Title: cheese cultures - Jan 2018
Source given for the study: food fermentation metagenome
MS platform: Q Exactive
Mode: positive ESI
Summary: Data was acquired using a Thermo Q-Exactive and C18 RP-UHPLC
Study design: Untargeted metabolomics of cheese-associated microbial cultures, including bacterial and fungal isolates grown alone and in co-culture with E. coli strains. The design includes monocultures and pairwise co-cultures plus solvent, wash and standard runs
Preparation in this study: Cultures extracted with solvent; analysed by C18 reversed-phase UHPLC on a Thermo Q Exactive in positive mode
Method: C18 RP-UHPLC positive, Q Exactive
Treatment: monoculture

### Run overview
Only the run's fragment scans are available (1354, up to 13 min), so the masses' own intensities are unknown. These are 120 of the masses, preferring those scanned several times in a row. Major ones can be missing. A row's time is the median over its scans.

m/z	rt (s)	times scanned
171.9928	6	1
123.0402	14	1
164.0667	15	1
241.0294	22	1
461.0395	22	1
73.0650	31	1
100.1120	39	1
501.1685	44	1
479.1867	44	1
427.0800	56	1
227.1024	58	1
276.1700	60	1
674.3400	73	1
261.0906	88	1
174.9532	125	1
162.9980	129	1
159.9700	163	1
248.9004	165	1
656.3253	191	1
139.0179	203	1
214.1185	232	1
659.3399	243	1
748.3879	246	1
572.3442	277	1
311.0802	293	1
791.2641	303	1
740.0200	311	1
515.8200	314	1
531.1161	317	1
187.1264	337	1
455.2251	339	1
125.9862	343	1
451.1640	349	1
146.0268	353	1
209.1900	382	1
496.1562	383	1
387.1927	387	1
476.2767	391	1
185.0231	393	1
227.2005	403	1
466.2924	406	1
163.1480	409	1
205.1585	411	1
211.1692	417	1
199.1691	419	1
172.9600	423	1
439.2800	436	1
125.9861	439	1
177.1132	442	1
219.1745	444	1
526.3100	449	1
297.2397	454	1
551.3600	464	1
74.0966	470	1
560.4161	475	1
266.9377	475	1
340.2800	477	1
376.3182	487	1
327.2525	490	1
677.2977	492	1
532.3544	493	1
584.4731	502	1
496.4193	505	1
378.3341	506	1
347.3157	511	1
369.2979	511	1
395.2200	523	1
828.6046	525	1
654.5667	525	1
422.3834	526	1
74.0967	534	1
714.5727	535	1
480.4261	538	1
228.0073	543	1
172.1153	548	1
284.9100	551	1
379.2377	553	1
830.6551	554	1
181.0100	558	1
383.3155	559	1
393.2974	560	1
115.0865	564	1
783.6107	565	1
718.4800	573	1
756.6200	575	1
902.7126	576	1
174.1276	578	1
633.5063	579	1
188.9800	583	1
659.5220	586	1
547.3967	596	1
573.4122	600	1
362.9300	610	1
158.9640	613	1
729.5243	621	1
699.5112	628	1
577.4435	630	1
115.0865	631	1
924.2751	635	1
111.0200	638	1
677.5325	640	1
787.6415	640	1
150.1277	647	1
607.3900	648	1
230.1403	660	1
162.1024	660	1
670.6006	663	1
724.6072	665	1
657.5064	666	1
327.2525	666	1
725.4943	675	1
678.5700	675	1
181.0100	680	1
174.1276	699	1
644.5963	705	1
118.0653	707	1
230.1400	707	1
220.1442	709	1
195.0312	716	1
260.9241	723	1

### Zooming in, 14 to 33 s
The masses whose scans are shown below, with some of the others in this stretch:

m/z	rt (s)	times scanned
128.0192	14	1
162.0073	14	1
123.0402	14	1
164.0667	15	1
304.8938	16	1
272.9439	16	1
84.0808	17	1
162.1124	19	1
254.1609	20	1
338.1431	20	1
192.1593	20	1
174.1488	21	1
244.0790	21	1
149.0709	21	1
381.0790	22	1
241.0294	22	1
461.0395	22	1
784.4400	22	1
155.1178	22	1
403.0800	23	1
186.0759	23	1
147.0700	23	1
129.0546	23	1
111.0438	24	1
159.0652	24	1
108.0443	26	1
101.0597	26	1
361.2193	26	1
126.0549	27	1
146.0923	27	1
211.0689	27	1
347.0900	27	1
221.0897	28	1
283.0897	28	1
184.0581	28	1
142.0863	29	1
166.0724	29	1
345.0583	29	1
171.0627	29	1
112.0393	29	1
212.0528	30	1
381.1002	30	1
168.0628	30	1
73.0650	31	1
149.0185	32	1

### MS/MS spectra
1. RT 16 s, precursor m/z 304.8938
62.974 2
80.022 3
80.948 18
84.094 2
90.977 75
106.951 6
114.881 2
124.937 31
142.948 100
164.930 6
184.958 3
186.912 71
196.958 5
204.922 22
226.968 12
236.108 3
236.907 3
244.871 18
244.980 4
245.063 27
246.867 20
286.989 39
Reads as inorganic or metal-containing ion.

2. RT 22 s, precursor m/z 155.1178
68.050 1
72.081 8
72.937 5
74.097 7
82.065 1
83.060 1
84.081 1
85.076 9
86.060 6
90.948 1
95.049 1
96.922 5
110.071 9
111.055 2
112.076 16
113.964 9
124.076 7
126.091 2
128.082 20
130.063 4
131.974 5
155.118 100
Composition C8H15N2O+; not identified further.

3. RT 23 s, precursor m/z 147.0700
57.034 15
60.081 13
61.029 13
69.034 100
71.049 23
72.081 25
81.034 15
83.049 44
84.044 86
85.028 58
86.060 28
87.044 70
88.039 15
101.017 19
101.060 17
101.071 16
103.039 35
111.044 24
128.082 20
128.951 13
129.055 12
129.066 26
Low-mass fragments fit 86.060 C4H8NO+, 72.081 C4H10N+, 71.049 C4H7O+, 60.081 C3H10N+. Formula: undetermined. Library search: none.

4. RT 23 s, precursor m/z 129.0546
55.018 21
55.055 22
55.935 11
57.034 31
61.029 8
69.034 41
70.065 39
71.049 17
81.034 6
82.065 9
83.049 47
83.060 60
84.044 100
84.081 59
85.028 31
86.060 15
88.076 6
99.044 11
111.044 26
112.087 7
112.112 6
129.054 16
Losses from the precursor: H2O to 111.044, CH2O2 to 83.049, C2H4O2 to 69.034, C2H2O3 to 55.055. Low-mass fragments fit 111.044 C6H7O2+, 99.044 C5H7O2+, 85.028 C4H5O2+, 84.044 C4H6NO+, 83.060 C4H7N2+, 83.049 C5H7O+, 81.034 C5H5O+, 71.049 C4H7O+, 69.034 C4H5O+, 61.029 C2H5O2+, 57.034 C3H5O+, 55.055 C4H7+, 55.018 C3H3O+. Commonly read as 84.044 (glutamate or glutamine fragment), though other structures fit. Formula: undetermined. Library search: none.

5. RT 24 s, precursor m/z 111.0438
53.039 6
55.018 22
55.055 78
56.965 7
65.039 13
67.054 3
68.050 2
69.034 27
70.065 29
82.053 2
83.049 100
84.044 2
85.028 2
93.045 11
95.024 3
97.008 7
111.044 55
Losses from the precursor: CO to 83.049, C2H2O to 69.034, CH2O2 to 65.039. Low-mass fragments fit 83.049 C5H7O+, 69.034 C4H5O+, 65.039 C5H5+, 55.055 C4H7+, 55.018 C3H3O+, 53.039 C4H5+. Formula: undetermined. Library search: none.

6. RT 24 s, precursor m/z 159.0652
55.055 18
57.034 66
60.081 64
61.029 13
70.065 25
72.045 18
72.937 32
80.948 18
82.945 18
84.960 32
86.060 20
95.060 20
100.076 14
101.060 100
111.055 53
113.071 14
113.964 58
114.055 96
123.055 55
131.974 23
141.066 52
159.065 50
Low-mass fragments fit 114.055 C5H8NO2+, 113.071 C5H9N2O+, 111.055 C5H7N2O+, 101.060 C5H9O2+, 95.060 C5H7N2+, 86.060 C4H8NO+, 61.029 C2H5O2+, 57.034 C3H5O+, 55.055 C4H7+. Formula: undetermined. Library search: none.

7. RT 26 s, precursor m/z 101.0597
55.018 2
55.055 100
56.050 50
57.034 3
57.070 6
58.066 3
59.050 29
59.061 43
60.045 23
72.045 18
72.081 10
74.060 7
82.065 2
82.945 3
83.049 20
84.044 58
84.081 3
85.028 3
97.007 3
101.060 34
Ion C5H9O2+, likely [M+H]+ of C5H8O2; structure open.

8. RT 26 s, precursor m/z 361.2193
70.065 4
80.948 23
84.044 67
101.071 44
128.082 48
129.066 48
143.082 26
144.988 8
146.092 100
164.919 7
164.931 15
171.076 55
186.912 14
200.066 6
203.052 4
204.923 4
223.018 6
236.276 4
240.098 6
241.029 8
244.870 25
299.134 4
Formula candidates: C14H29N6O5+, score 0.59. Top candidate: [M+H]+ of C14H28N6O5. If C14H29N6O5+: assigned ions: 200.066 C7H10N3O4+, 171.076 C7H11N2O3+, 146.092 C5H12N3O2+, 144.988 C3HN2O5+, 143.082 C6H11N2O2+, 129.066 C5H9N2O2+, 128.082 C5H10N3O+, 101.071 C4H9N2O+, 84.044 C4H6NO+, 70.065 C4H8N+. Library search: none.

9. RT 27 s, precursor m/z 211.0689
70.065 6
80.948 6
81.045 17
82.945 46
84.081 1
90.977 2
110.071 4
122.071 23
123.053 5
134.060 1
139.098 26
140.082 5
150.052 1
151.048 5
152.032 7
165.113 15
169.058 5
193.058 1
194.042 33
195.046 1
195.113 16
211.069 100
Composition C7H12N2NaO4+; not identified further. This scan alone may not settle the call.

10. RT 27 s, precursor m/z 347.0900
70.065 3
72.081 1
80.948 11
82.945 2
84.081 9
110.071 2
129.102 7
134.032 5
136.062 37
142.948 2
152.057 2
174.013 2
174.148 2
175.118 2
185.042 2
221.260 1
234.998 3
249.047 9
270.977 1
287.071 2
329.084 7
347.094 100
Low-mass fragments fit 136.062 C5H6N5+, 129.102 C6H13N2O+, 110.071 C5H8N3+, 84.081 C5H10N+, 70.065 C4H8N+. Commonly read as 136.062 (protonated adenine), 84.081 (lysine or pipecolate immonium), though other structures fit. Formula: undetermined. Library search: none.

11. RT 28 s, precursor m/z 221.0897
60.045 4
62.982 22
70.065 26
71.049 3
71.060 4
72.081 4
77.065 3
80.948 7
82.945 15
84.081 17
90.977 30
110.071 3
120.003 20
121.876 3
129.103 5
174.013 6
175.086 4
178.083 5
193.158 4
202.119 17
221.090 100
Composition C9H14N2NaO3+; not identified further. This ion alone may not settle the call.

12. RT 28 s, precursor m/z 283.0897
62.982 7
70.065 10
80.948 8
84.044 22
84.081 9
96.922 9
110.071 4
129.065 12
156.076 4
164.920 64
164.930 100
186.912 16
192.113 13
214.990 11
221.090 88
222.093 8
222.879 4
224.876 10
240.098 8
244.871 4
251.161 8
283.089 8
Low-mass fragments fit 129.065 C5H9N2O2+, 84.081 C5H10N+, 84.044 C4H6NO+, 70.065 C4H8N+. Commonly read as 84.044 (glutamate or glutamine fragment), though other structures fit. Formula: undetermined. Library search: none.

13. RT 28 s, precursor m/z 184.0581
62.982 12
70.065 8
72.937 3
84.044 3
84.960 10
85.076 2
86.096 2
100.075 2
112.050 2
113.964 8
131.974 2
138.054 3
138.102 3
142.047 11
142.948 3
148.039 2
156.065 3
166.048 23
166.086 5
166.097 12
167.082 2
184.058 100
Best ion formula, uncertain: C6H11NNaO4+. This ion alone may not settle the call.

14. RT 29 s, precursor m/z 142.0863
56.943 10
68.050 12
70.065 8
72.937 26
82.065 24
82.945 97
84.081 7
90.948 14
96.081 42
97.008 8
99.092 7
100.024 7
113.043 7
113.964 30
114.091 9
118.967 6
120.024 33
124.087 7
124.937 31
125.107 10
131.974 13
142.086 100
Best ion formula, uncertain: C7H12NO2+. Some main peaks are unassigned, so the spectrum may be mixed.

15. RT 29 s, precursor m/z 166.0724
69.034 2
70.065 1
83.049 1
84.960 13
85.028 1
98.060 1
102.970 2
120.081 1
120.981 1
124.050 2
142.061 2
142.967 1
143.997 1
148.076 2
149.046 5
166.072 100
Composition C6H8N5O+; not identified further.

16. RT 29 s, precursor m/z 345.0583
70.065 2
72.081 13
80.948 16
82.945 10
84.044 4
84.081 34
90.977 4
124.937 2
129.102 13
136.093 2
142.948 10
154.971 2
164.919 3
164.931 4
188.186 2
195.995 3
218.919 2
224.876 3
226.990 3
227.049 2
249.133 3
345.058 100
Low-mass fragments fit 84.081 C5H10N+, 84.044 C4H6NO+, 72.081 C4H10N+, 70.065 C4H8N+. Commonly read as 84.081 (lysine or pipecolate immonium), though other structures fit. Formula: undetermined. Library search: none.

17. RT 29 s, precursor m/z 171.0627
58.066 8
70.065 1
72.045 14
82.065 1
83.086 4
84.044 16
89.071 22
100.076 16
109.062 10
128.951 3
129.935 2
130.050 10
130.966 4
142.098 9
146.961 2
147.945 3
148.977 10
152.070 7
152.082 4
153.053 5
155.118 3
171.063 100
Best ion formula, uncertain: C6H12NaO4+. This spectrum alone may not be enough to confirm it.

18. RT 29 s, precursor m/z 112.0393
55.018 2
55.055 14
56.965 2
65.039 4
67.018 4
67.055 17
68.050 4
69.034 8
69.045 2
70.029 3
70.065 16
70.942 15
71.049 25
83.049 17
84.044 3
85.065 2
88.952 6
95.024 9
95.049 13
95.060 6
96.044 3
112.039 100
Best ion formula, uncertain: C5H6NO2+. May be an in-source fragment.

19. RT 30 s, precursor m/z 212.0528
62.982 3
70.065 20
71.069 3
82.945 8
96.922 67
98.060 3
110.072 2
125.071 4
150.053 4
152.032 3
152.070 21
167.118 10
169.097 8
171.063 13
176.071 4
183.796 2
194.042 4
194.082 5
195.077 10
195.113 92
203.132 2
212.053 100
Composition C7H11NNaO5+; not identified further. This ion alone may not settle the call. Some main peaks are unassigned, so the spectrum may be mixed.

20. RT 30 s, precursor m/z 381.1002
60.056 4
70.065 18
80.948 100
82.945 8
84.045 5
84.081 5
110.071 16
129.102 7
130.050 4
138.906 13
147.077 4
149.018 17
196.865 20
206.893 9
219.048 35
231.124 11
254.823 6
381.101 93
Losses from the precursor: C6H10O5 to 219.048. Low-mass fragments fit 129.102 C6H13N2O+, 110.071 C5H8N3+, 84.045 C4H6NO+, 70.065 C4H8N+. Commonly read as 110.071 (histidine immonium), 70.065 (proline immonium), though other structures fit. Formula: undetermined. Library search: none.

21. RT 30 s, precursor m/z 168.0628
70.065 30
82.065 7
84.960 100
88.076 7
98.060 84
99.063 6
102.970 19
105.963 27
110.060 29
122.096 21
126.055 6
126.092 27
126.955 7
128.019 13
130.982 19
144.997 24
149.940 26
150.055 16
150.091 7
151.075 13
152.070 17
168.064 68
Reads as inorganic or metal-containing ion. This scan alone may not settle the call.

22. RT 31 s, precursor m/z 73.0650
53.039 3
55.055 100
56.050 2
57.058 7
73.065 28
Ion C4H9O+, likely [M+H]+ of C4H8O; structure open.
Candidates for C4H8O [M+H]+, with the chance of each: Tetrahydrofuran, C1CCOC1, p=0.30; Butanone, CCC(C)=O, p=0.08; 2-methylpropanal, CC(C)C=O, p=0.06; Cyclobutanol, OC1CCC1, p=0.03; something else, p=0.53
Peak formulas, by exact mass: 55.055 = C4H7+ loss of H2O; 73.065 = C4H9O+ precursor

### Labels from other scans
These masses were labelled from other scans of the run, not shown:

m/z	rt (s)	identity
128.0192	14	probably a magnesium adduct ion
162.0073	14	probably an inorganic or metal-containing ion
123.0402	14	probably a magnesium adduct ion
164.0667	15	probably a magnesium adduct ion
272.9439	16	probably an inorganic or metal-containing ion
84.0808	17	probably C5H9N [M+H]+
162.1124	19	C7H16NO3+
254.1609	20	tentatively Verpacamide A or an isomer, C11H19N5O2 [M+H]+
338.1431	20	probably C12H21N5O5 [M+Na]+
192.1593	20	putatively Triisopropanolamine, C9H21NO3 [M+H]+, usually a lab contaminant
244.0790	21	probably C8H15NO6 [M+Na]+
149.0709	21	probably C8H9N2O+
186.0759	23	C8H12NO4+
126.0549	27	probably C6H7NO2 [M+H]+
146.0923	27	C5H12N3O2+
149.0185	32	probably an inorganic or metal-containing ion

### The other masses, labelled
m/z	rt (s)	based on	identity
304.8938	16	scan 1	probably an inorganic or metal-containing ion
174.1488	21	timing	probably [M+H-H2O]+ of the molecule that gives 192.1593 (putatively Triisopropanolamine), usually a lab contaminant
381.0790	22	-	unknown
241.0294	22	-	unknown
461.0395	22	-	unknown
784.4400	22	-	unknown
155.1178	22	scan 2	probably C8H15N2O+
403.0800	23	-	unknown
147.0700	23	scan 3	unknown
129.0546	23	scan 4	unknown
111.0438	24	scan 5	unknown
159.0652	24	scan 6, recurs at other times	unknown (perhaps background, or a peak's tail)
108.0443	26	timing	probably [M+H-H2O]+ of the molecule that gives 126.0549 (C6H7NO2)
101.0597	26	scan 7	probably C5H8O2 [M+H]+
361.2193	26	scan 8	unknown
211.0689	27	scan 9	probably C7H12N2NaO4+
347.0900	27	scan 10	unknown
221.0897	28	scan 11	probably C9H14N2NaO3+
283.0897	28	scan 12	unknown
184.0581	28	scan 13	tentatively C6H11NNaO4+
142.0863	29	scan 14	tentatively C7H12NO2+ (the spectrum may be mixed)
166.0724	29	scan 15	probably C6H8N5O+
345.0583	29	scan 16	unknown
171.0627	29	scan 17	tentatively C6H12NaO4+
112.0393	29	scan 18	tentatively C5H6NO2+
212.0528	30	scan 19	probably C7H11NNaO5+ (the spectrum may be mixed)
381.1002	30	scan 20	unknown
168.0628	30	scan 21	probably an inorganic or metal-containing ion
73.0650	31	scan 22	probably C4H8O [M+H]+

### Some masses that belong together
- At 20 s, 2 masses probably come from one molecule, putatively Triisopropanolamine (C9H21NO3), usually a lab contaminant: 192.1593 [M+H]+ and 174.1488 [M+H-H2O]+.
- At 27 s, 2 masses probably come from one molecule, C6H7NO2: 126.0549 [M+H]+ and 108.0443 [M+H-H2O]+.